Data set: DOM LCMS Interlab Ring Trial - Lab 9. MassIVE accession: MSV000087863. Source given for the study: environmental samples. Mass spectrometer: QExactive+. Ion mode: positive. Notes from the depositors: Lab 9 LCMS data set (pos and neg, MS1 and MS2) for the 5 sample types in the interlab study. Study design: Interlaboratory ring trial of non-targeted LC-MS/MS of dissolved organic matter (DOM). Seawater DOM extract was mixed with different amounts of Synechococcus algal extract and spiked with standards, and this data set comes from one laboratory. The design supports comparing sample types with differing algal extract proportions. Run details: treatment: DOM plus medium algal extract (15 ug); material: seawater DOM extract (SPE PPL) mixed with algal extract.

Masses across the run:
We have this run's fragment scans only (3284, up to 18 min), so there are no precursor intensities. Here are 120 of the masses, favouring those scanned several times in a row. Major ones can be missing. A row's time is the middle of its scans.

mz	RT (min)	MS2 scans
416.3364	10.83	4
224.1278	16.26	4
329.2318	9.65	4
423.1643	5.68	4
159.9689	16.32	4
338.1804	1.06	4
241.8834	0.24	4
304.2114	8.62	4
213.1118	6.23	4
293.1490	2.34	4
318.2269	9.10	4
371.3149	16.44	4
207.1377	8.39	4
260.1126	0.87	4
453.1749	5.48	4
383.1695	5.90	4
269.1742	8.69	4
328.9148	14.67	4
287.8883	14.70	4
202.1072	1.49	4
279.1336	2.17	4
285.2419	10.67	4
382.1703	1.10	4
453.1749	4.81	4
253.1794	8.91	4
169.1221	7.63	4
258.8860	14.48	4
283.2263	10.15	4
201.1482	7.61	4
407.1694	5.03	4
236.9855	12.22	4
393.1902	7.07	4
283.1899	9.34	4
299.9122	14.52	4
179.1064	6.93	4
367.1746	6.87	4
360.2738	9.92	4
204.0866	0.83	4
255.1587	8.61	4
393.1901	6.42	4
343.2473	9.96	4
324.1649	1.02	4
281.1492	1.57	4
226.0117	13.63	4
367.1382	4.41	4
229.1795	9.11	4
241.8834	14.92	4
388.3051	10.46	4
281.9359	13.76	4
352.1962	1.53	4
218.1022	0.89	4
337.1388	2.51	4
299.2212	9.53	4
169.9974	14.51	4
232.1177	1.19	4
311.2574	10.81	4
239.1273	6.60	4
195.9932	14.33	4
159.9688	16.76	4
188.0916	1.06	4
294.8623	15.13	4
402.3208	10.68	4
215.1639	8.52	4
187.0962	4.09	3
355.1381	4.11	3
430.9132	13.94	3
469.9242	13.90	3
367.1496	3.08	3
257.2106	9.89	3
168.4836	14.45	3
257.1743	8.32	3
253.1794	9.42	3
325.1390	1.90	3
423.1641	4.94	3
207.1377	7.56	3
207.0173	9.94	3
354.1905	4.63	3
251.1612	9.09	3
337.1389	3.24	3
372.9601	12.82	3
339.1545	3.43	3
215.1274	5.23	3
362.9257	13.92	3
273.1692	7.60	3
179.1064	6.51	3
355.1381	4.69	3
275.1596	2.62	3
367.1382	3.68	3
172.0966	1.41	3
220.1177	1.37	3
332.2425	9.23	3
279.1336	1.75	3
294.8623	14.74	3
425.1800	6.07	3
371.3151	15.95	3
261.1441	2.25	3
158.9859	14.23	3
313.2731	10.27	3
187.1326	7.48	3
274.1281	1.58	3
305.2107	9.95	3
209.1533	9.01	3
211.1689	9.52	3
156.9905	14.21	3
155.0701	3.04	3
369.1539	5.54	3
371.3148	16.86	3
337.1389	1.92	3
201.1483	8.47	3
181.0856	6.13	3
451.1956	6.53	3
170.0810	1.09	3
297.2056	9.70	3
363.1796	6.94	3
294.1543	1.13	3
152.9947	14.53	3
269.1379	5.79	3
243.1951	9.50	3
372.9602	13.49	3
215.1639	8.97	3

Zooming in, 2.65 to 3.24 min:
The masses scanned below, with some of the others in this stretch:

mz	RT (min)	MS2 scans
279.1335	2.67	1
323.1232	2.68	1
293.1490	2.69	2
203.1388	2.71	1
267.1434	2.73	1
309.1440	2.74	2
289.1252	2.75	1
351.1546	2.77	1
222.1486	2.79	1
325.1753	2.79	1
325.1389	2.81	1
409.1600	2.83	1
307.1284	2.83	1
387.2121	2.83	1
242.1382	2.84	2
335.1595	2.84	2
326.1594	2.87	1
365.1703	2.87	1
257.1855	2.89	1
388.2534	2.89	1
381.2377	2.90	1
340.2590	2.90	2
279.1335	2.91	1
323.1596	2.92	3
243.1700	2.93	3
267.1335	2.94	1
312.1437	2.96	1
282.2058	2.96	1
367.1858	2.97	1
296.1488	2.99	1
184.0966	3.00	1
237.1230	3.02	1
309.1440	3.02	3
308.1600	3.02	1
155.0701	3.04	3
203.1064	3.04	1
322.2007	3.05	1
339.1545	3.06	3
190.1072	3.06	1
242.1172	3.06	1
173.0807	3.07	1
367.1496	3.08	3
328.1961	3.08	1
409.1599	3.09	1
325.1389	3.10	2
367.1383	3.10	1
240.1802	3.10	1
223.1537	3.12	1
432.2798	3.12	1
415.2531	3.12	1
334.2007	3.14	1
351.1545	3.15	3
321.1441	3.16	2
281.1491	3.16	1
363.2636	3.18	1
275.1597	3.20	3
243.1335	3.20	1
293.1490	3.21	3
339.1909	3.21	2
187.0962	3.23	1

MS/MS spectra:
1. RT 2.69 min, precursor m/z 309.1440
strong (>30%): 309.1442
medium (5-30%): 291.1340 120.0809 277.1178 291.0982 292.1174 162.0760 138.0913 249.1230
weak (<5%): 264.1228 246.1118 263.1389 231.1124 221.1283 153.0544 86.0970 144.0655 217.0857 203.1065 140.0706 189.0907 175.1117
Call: Ion C15H21N2O5+, likely [M+H]+ of C15H20N2O5; structure open. Confidence 0.90.
Peak formulas, by exact mass: 86.0970 C5H12N+; 120.0809 C8H10N+; 138.0913 C8H12NO+; 140.0706 C7H10NO2+; 144.0655 C6H10NO3+; 153.0544 C8H9O3+; 162.0760 C6H12NO4+; 175.1117 C12H15O+; 189.0907 C12H13O2+; 203.1065 C13H15O2+; 217.0857 C13H13O3+ (loss of C2H8N2O2); 221.1283 C12H17N2O2+ (loss of C3H4O3); 231.1124 C13H15N2O2+ (loss of C2H6O3); 249.1230 C13H17N2O3+ (loss of C2H4O2); 263.1389 C14H19N2O3+ (loss of CH2O2); 264.1228 C14H18NO4+ (loss of CH3NO); 291.1340 C15H19N2O4+ (loss of H2O); 309.1442 C15H21N2O5+ precursor

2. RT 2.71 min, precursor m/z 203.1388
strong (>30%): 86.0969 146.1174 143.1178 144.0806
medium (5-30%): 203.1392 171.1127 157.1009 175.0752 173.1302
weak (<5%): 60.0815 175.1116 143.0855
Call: [M+H]+ of C9H18N2O3; a weak lead is methyl (2S)-2-[(2-aminoacetyl)amino]-4-methylpentanoate, COC(=O)C(CC(C)C)NC(=O)CN or something close to it. Confidence 0.63. Likely class: Carboxylic acids and derivatives.
Peak formulas, by exact mass: 86.0969 C5H12N+; 143.1178 C7H15N2O+ (loss of C2H4O2); 146.1174 C7H16NO2+ (loss of C2H3NO); 171.1127 C8H15N2O2+ (loss of CH4O); 203.1392 C9H19N2O3+ precursor

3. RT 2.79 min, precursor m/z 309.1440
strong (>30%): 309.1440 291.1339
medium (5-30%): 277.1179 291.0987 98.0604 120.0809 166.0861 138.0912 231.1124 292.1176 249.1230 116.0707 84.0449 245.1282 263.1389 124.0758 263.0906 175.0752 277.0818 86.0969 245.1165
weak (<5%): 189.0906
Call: Ion C15H21N2O5+, likely [M+H]+ of C15H20N2O5; structure open. Confidence 0.72.
Peak formulas, by exact mass: 84.0449 C4H6NO+; 86.0969 C5H12N+; 98.0604 C5H8NO+; 116.0707 C5H10NO2+; 120.0809 C8H10N+; 124.0758 C7H10NO+; 138.0912 C8H12NO+; 166.0861 C9H12NO2+; 175.0752 C11H11O2+; 189.0906 C12H13O2+; 231.1124 C13H15N2O2+ (loss of C2H6O3); 245.1282 C14H17N2O2+ (loss of CH2O2 + H2O); 249.1230 C13H17N2O3+ (loss of C2H4O2); 263.1389 C14H19N2O3+ (loss of CH2O2); 291.1339 C15H19N2O4+ (loss of H2O); 309.1440 C15H21N2O5+ precursor

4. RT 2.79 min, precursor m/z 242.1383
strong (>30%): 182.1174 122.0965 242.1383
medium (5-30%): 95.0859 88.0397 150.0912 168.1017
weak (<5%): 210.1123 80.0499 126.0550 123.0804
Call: [M+H]+ of C12H19NO4; best candidate, uncertain: C=C(C)C1CNC(C(=O)OC)C1CC(=O)OC. Confidence 0.63. Likely class: Carboxylic acids and derivatives.
Structure candidates for C12H19NO4 [M+H]+, most likely first: C=C(C)C1CNC(C(=O)OC)C1CC(=O)OC, p=0.63; none of these, p=0.37
Peak formulas, by exact mass: 88.0397 C3H6NO2+; 95.0859 C7H11+; 122.0965 C8H12N+; 150.0912 C9H12NO+ (loss of C3H8O3); 168.1017 C9H14NO2+ (loss of C3H6O2); 182.1174 C10H16NO2+ (loss of C2H4O2); 210.1123 C11H16NO3+ (loss of CH4O); 242.1383 C12H20NO4+ precursor

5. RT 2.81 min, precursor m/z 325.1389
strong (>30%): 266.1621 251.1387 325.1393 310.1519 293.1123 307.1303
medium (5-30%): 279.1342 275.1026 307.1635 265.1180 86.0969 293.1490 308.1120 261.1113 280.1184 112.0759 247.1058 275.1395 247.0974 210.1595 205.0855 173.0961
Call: The ion is C15H21N2O6+.

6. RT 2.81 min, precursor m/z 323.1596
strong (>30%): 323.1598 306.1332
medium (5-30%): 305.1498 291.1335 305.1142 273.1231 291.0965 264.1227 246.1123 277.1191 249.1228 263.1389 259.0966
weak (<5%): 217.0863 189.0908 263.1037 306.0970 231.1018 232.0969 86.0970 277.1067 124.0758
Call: The ion is C16H23N2O5+. Confidence 0.91.
Peak formulas, by exact mass: 86.0970 C5H12N+; 124.0758 C7H10NO+; 189.0908 C12H13O2+; 217.0863 C13H13O3+; 231.1018 C14H15O3+ (loss of C2H8N2O2); 232.0969 C13H14NO3+ (loss of C3H9NO2); 246.1123 C14H16NO3+ (loss of C2H7NO2); 259.0966 C15H15O4+; 263.1037 C13H15N2O4+ (loss of C3H8O); 263.1389 C14H19N2O3+ (loss of C2H4O2); 264.1227 C14H18NO4+ (loss of C2H5NO); 273.1231 C15H17N2O3+; 277.1067 C15H17O5+ (loss of CH6N2); 277.1191 C14H17N2O4+ (loss of C2H6O); 305.1498 C16H21N2O4+ (loss of H2O); 323.1598 C16H23N2O5+ precursor

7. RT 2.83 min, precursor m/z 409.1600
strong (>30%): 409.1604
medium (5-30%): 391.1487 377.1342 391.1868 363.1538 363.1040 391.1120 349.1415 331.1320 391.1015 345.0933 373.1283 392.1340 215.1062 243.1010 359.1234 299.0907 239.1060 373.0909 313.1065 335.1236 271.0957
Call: Mass differences fit NH3 to 392.1340, CH4O to 377.1342. No formula scored well. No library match.

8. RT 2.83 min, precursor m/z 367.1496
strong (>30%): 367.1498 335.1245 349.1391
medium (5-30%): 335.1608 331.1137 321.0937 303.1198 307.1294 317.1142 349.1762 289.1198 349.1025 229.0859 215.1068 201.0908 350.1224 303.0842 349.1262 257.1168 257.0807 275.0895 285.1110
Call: Ion formula probably C17H23N2O7+. A better scan would help confirm this. Confidence 0.73.
Peak formulas, by exact mass: 201.0908 C13H13O2+; 215.1068 C14H15O2+; 229.0859 C14H13O3+; 257.0807 C15H13O4+; 289.1198 C15H17N2O4+ (loss of C2H6O3); 303.1198 C12H19N2O7+ (loss of C5H4); 307.1294 C15H19N2O5+ (loss of C2H4O2); 317.1142 C16H17N2O5+; 335.1245 C16H19N2O6+ (loss of CH4O); 367.1498 C17H23N2O7+ precursor

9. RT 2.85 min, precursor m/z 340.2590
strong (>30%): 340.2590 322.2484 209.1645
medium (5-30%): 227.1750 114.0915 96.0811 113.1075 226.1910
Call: The ion is C18H34N3O3+. Confidence 0.99. Likely class: Lactams.
Peak formulas, by exact mass: 96.0811 C6H10N+; 113.1075 C6H13N2+; 114.0915 C6H12NO+; 209.1645 C12H21N2O+; 226.1910 C12H24N3O+; 227.1750 C12H23N2O2+; 340.2590 C18H34N3O3+ precursor

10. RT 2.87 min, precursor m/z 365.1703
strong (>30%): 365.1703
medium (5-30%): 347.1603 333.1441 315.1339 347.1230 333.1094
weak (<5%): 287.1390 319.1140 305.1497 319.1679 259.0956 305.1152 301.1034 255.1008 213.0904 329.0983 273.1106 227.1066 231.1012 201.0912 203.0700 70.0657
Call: The ion is C18H25N2O6+.

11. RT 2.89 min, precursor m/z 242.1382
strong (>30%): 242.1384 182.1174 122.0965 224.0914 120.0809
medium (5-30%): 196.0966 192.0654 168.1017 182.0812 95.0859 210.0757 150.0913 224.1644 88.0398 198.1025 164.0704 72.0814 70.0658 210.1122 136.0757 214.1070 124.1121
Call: [M+H]+ of C12H19NO4; best candidate, uncertain: C=C(C)C1CNC(C(=O)OC)C1CC(=O)OC. Confidence 0.55. Likely class: Carboxylic acids and derivatives.
Structure candidates for C12H19NO4 [M+H]+, most likely first: C=C(C)C1CNC(C(=O)OC)C1CC(=O)OC, p=0.55; none of these, p=0.45
Peak formulas, by exact mass: 70.0658 C4H8N+; 72.0814 C4H10N+; 88.0398 C3H6NO2+; 95.0859 C7H11+; 120.0809 C8H10N+; 122.0965 C8H12N+; 124.1121 C8H14N+; 136.0757 C8H10NO+; 150.0913 C9H12NO+ (loss of C3H8O3); 164.0704 C9H10NO2+; 168.1017 C9H14NO2+ (loss of C3H6O2); 182.0812 C9H12NO3+ (loss of C3H8O); 182.1174 C10H16NO2+ (loss of C2H4O2); 196.0966 C10H14NO3+ (loss of C2H6O); 210.1122 C11H16NO3+ (loss of CH4O); 214.1070 C10H16NO4+ (loss of C2H4); 242.1384 C12H20NO4+ precursor

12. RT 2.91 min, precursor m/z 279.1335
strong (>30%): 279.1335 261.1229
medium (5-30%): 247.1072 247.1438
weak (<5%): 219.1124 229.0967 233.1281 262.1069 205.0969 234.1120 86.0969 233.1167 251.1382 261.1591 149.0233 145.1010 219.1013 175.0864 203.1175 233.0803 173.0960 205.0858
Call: Ion formula probably C14H19N2O4+.

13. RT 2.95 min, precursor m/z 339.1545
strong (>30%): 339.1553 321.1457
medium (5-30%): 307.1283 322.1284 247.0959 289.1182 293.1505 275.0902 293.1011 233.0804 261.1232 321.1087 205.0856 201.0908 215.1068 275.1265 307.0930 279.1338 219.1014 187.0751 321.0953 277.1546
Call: Ion C16H23N2O6+, likely [M+H]+ of C16H22N2O6; structure open. Confidence 0.84. Likely class: Carboxylic acids and derivatives.
Peak formulas, by exact mass: 187.0751 C12H11O2+; 201.0908 C13H13O2+; 205.0856 C12H13O3+; 215.1068 C14H15O2+; 219.1014 C13H15O3+; 233.0804 C13H13O4+; 261.1232 C14H17N2O3+ (loss of C2H6O3); 277.1546 C15H21N2O3+ (loss of CH2O3); 279.1338 C14H19N2O4+ (loss of C2H4O2); 289.1182 C15H17N2O4+; 293.1505 C15H21N2O4+ (loss of CH2O2); 321.1457 C16H21N2O5+ (loss of H2O); 322.1284 C16H20NO6+ (loss of NH3); 339.1553 C16H23N2O6+ precursor

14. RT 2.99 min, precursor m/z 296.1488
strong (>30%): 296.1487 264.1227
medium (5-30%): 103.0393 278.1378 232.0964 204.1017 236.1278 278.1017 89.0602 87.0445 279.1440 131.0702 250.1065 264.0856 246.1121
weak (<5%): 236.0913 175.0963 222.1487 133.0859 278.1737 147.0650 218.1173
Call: Ion C15H22NO5+, likely [M+H]+ of C15H21NO5; structure open. Confidence 0.87.
Peak formulas, by exact mass: 87.0445 C4H7O2+; 89.0602 C4H9O2+; 103.0393 C4H7O3+; 131.0702 C6H11O3+; 133.0859 C6H13O3+; 147.0650 C6H11O4+; 175.0963 C8H15O4+; 204.1017 C12H14NO2+ (loss of C3H8O3); 218.1173 C13H16NO2+ (loss of C2H6O3); 222.1487 C13H20NO2+ (loss of C2H2O3); 232.0964 C13H14NO3+; 236.0913 C12H14NO4+ (loss of C3H8O); 236.1278 C13H18NO3+ (loss of C2H4O2); 246.1121 C14H16NO3+; 264.1227 C14H18NO4+ (loss of CH4O); 296.1487 C15H22NO5+ precursor

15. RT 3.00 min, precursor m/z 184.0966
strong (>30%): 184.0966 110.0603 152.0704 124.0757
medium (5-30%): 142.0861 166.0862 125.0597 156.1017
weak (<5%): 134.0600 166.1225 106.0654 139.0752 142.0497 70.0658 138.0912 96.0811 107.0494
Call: Ion C9H14NO3+, likely [M+H]+ of C9H13NO3; structure open. Confidence 0.81.
Peak formulas, by exact mass: 70.0658 C4H8N+; 106.0654 C7H8N+ (loss of C2H6O3); 110.0603 C6H8NO+ (loss of C3H6O2); 124.0757 C7H10NO+ (loss of C2H4O2); 125.0597 C7H9O2+ (loss of C2H5NO); 134.0600 C8H8NO+; 138.0912 C8H12NO+ (loss of CH2O2); 139.0752 C8H11O2+ (loss of CH3NO); 142.0497 C6H8NO3+ (loss of C3H6); 142.0861 C7H12NO2+ (loss of C2H2O); 152.0704 C8H10NO2+ (loss of CH4O); 156.1017 C8H14NO2+ (loss of CO); 166.0862 C9H12NO2+ (loss of H2O); 184.0966 C9H14NO3+ precursor

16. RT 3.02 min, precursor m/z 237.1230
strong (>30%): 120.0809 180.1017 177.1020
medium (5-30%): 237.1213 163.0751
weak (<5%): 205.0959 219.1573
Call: Likely methyl (2S)-2-[(2-aminoacetyl)amino]-3-phenylpropanoate, COC(=O)C(Cc1ccccc1)NC(=O)CN or a close isomer (C12H16N2O3, [M+H]+). Confidence 0.74. Likely class: Carboxylic acids and derivatives.
Peak formulas, by exact mass: 120.0809 C8H10N+; 163.0751 C10H11O2+ (loss of C2H6N2O); 177.1020 C10H13N2O+ (loss of C2H4O2); 180.1017 C10H14NO2+ (loss of C2H3NO); 237.1213 C12H17N2O3+ precursor

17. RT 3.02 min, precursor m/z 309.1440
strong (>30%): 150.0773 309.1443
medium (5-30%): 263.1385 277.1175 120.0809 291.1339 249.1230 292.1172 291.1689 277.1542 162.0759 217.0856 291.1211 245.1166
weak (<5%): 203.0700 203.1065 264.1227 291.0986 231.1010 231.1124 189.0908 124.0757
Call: Ion formula probably C15H21N2O5+. Confidence 0.55.
Structure candidates for C15H20N2O5 [M+H]+, most likely first: NC(Cc1ccccc1)C(=O)NC(CCCC(=O)O)C(=O)O (in silico), p=0.10; none of these, p=0.90
Peak formulas, by exact mass: 120.0809 C8H10N+; 150.0773 C5H12NO4+; 162.0759 C6H12NO4+; 189.0908 C12H13O2+; 203.0700 C12H11O3+; 203.1065 C13H15O2+; 217.0856 C13H13O3+ (loss of C2H8N2O2); 231.1124 C13H15N2O2+ (loss of C2H6O3); 249.1230 C13H17N2O3+ (loss of C2H4O2); 264.1227 C14H18NO4+ (loss of CH3NO); 291.1339 C15H19N2O4+ (loss of H2O); 309.1443 C15H21N2O5+ precursor

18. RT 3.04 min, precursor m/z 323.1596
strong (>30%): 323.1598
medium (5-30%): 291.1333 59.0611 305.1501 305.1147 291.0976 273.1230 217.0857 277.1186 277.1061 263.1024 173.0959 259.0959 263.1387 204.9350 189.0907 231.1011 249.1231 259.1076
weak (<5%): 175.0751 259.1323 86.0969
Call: Ion formula probably C16H23N2O5+. Confidence 0.59.
Peak formulas, by exact mass: 59.0611 C2H7N2+; 86.0969 C5H12N+; 173.0959 C12H13O+; 175.0751 C11H11O2+; 189.0907 C12H13O2+; 217.0857 C13H13O3+; 231.1011 C14H15O3+ (loss of C2H8N2O2); 249.1231 C13H17N2O3+ (loss of C3H6O2); 259.1076 C14H15N2O3+; 263.1024 C13H15N2O4+ (loss of C3H8O); 263.1387 C14H19N2O3+ (loss of C2H4O2); 273.1230 C15H17N2O3+; 277.1186 C14H17N2O4+ (loss of C2H6O); 305.1501 C16H21N2O4+ (loss of H2O); 323.1598 C16H23N2O5+ precursor

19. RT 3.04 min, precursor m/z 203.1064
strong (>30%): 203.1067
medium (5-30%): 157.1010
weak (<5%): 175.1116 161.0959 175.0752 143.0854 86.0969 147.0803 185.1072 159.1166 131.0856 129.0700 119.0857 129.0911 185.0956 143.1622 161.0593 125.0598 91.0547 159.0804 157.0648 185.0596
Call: Mass differences fit CO to 175.1116, C2H4 to 175.0752, C2H2O to 161.0959, CH2O2 to 157.1010. Low-mass fragments fit 159.0804 C11H11O+, 157.0648 C11H9O+, 147.0803 C10H11O+, 143.0854 C11H11+, 131.0856 C10H11+, 129.0700 C10H9+, 125.0598 C7H9O2+, 119.0857 C9H11+, 91.0547 C7H7+, 86.0969 C5H12N+. Commonly read as 91.0547 (benzyl or tropylium), 86.0969 (leucine or isoleucine immonium), though other structures fit. No formula scored well. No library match.

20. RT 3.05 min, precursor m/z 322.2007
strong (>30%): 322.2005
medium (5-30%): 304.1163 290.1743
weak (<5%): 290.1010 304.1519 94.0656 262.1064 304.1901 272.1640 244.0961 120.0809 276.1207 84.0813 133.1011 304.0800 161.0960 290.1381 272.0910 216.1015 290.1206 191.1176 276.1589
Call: Ion formula probably C18H28NO4+.

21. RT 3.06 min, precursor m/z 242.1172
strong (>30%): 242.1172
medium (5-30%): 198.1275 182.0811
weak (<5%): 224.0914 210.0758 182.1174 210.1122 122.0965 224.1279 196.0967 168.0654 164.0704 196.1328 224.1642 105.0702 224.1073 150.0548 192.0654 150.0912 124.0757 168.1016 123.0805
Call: Ion formula probably C15H16NO2+. A better scan would help confirm this.

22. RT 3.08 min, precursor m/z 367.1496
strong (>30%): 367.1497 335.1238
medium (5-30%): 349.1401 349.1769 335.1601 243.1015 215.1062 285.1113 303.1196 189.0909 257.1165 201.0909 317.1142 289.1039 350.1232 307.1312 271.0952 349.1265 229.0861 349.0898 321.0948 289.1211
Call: Ion formula probably C17H23N2O7+. This ion alone may not settle the call. Confidence 0.60.
Peak formulas, by exact mass: 189.0909 C12H13O2+; 201.0909 C13H13O2+; 215.1062 C14H15O2+; 229.0861 C14H13O3+; 243.1015 C15H15O3+; 289.1039 C11H17N2O7+ (loss of C6H6); 303.1196 C12H19N2O7+ (loss of C5H4); 317.1142 C16H17N2O5+; 335.1238 C16H19N2O6+ (loss of CH4O); 349.1401 C17H21N2O6+ (loss of H2O); 350.1232 C17H20NO7+ (loss of NH3); 367.1497 C17H23N2O7+ precursor

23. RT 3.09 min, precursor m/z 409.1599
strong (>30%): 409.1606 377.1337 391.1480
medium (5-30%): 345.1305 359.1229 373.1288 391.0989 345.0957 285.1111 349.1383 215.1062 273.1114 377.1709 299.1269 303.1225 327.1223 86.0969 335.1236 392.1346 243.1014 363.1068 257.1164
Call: Mass differences fit NH3 to 392.1346. Low-mass fragments fit 86.0969 C5H12N+. Commonly read as 86.0969 (leucine or isoleucine immonium), though other structures fit. No formula scored well. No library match.

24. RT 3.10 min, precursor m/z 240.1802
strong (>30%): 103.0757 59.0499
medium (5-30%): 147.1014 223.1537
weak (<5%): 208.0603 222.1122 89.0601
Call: [M+NH4]+ of C10H22O5: Tetraglyme, COCCOCCOCCOCCOC. Confidence 0.91. Likely class: Organooxygen compounds.
Structure candidates for C10H22O5 [M+NH4]+, most likely first: Tetraglyme, COCCOCCOCCOCCOC, p=0.91; none of these, p=0.09
Peak formulas, by exact mass: 59.0499 C3H7O+; 103.0757 C5H11O2+ (*CCOCCOC); 147.1014 C7H15O3+ (*CCOCCOCCOC); 223.1537 C10H23O5+ (loss of NH3)

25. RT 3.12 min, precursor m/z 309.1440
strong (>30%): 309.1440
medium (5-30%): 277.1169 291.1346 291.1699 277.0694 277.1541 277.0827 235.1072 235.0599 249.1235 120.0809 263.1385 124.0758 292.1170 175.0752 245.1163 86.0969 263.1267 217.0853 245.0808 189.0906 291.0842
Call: Ion C15H21N2O5+, likely [M+H]+ of C15H20N2O5; structure open.

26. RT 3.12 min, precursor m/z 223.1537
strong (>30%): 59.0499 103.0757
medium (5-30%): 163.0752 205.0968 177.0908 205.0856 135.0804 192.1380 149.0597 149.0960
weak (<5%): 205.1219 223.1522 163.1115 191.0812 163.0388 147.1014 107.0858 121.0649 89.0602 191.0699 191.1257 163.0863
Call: Appears at about the same time as scan 24, and together they fit one molecule, C10H22O5, as [M+NH4]+ there and [M+H]+ here. [M+H]+ of C10H22O5; best candidate, uncertain: Tetraglyme, COCCOCCOCCOCCOC. Confidence 0.63. Likely class: Organooxygen compounds.
Structure candidates for C10H22O5 [M+H]+, most likely first: Tetraglyme, COCCOCCOCCOCCOC, p=0.63; none of these, p=0.37
Peak formulas, by exact mass: 59.0499 C3H7O+; 103.0757 C5H11O2+; 135.0804 C9H11O+; 147.1014 C7H15O3+ (loss of C3H8O2); 223.1522 C10H23O5+ precursor

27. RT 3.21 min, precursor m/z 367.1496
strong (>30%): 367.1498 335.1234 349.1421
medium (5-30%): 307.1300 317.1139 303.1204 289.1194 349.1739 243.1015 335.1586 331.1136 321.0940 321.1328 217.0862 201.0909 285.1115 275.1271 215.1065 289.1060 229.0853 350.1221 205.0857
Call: Ion formula probably C17H23N2O7+. This ion alone may not settle the call.

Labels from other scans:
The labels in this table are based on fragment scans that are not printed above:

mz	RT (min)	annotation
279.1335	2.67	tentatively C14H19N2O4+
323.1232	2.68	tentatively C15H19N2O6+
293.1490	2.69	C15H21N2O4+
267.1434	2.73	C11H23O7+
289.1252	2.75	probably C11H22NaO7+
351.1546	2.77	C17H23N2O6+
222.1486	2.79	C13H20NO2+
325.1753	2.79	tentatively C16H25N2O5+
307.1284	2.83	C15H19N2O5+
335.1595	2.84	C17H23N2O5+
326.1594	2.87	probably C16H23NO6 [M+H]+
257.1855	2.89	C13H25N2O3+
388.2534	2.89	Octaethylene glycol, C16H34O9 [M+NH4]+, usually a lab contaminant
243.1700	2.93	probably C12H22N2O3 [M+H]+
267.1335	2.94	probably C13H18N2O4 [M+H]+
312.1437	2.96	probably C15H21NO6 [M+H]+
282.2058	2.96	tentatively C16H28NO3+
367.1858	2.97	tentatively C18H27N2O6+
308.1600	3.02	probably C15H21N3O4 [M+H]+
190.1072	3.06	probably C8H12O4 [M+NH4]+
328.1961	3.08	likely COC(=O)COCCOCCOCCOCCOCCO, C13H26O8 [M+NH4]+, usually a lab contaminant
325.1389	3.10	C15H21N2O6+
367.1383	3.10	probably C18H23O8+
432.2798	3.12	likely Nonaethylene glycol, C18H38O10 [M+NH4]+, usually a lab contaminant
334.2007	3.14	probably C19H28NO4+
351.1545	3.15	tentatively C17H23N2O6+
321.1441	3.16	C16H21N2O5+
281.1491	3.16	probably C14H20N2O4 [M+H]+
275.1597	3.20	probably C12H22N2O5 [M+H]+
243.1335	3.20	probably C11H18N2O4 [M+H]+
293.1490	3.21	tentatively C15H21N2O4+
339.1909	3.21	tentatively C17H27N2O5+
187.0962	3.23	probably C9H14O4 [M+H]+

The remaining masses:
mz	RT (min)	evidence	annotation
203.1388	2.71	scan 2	tentatively methyl (2S)-2-[(2-aminoacetyl)amino]-4-methylpentanoate or an isomer, C9H18N2O3 [M+H]+
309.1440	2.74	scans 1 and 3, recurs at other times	probably C15H20N2O5 [M+H]+ (perhaps background, or a peak's tail)
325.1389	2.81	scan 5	probably C15H21N2O6+
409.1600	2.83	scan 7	not assigned
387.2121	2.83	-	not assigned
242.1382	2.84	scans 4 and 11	tentatively C=C(C)C1CNC(C(=O)OC)C1CC(=O)OC, C12H19NO4 [M+H]+
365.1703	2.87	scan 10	probably C18H25N2O6+
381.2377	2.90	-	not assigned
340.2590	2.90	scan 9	C18H34N3O3+
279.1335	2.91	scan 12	tentatively C14H19N2O4+
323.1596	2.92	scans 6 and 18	C16H23N2O5+
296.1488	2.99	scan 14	probably C15H21NO5 [M+H]+
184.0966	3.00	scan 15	probably C9H13NO3 [M+H]+
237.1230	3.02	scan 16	likely methyl (2S)-2-[(2-aminoacetyl)amino]-3-phenylpropanoate or an isomer, C12H16N2O3 [M+H]+
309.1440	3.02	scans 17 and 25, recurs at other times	probably C15H20N2O5 [M+H]+ (perhaps background, or a peak's tail)
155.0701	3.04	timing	probably [M+H-H2O]+ of the molecule that gives 190.1072 (C8H12O4)
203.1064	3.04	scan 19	not assigned
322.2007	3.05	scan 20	tentatively C18H28NO4+
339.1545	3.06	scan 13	probably C16H22N2O6 [M+H]+
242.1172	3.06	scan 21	tentatively C15H16NO2+
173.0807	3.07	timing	probably [M+H]+ of the molecule that gives 190.1072 (C8H12O4)
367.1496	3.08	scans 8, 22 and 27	tentatively C17H23N2O7+
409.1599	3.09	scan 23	not assigned
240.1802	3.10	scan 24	Tetraglyme, C10H22O5 [M+NH4]+, usually a lab contaminant
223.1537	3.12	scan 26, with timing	probably [M+H]+ of the molecule that gives 240.1802 (Tetraglyme), usually a lab contaminant
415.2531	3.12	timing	probably [M+H]+ of the molecule that gives 432.2798 (likely Nonaethylene glycol), usually a lab contaminant
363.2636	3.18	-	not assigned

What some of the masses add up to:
- At 3.06 min, 3 masses probably come from one molecule, C8H12O4: 190.1072 [M+NH4]+, 173.0807 [M+H]+ and 155.0701 [M+H-H2O]+.
- At 3.10 min, 2 masses probably come from one molecule, Tetraglyme (C10H22O5), usually a lab contaminant: 240.1802 [M+NH4]+ and 223.1537 [M+H]+.
- At 3.12 min, 2 masses probably come from one molecule, likely Nonaethylene glycol (C18H38O10), usually a lab contaminant: 432.2798 [M+NH4]+ and 415.2531 [M+H]+.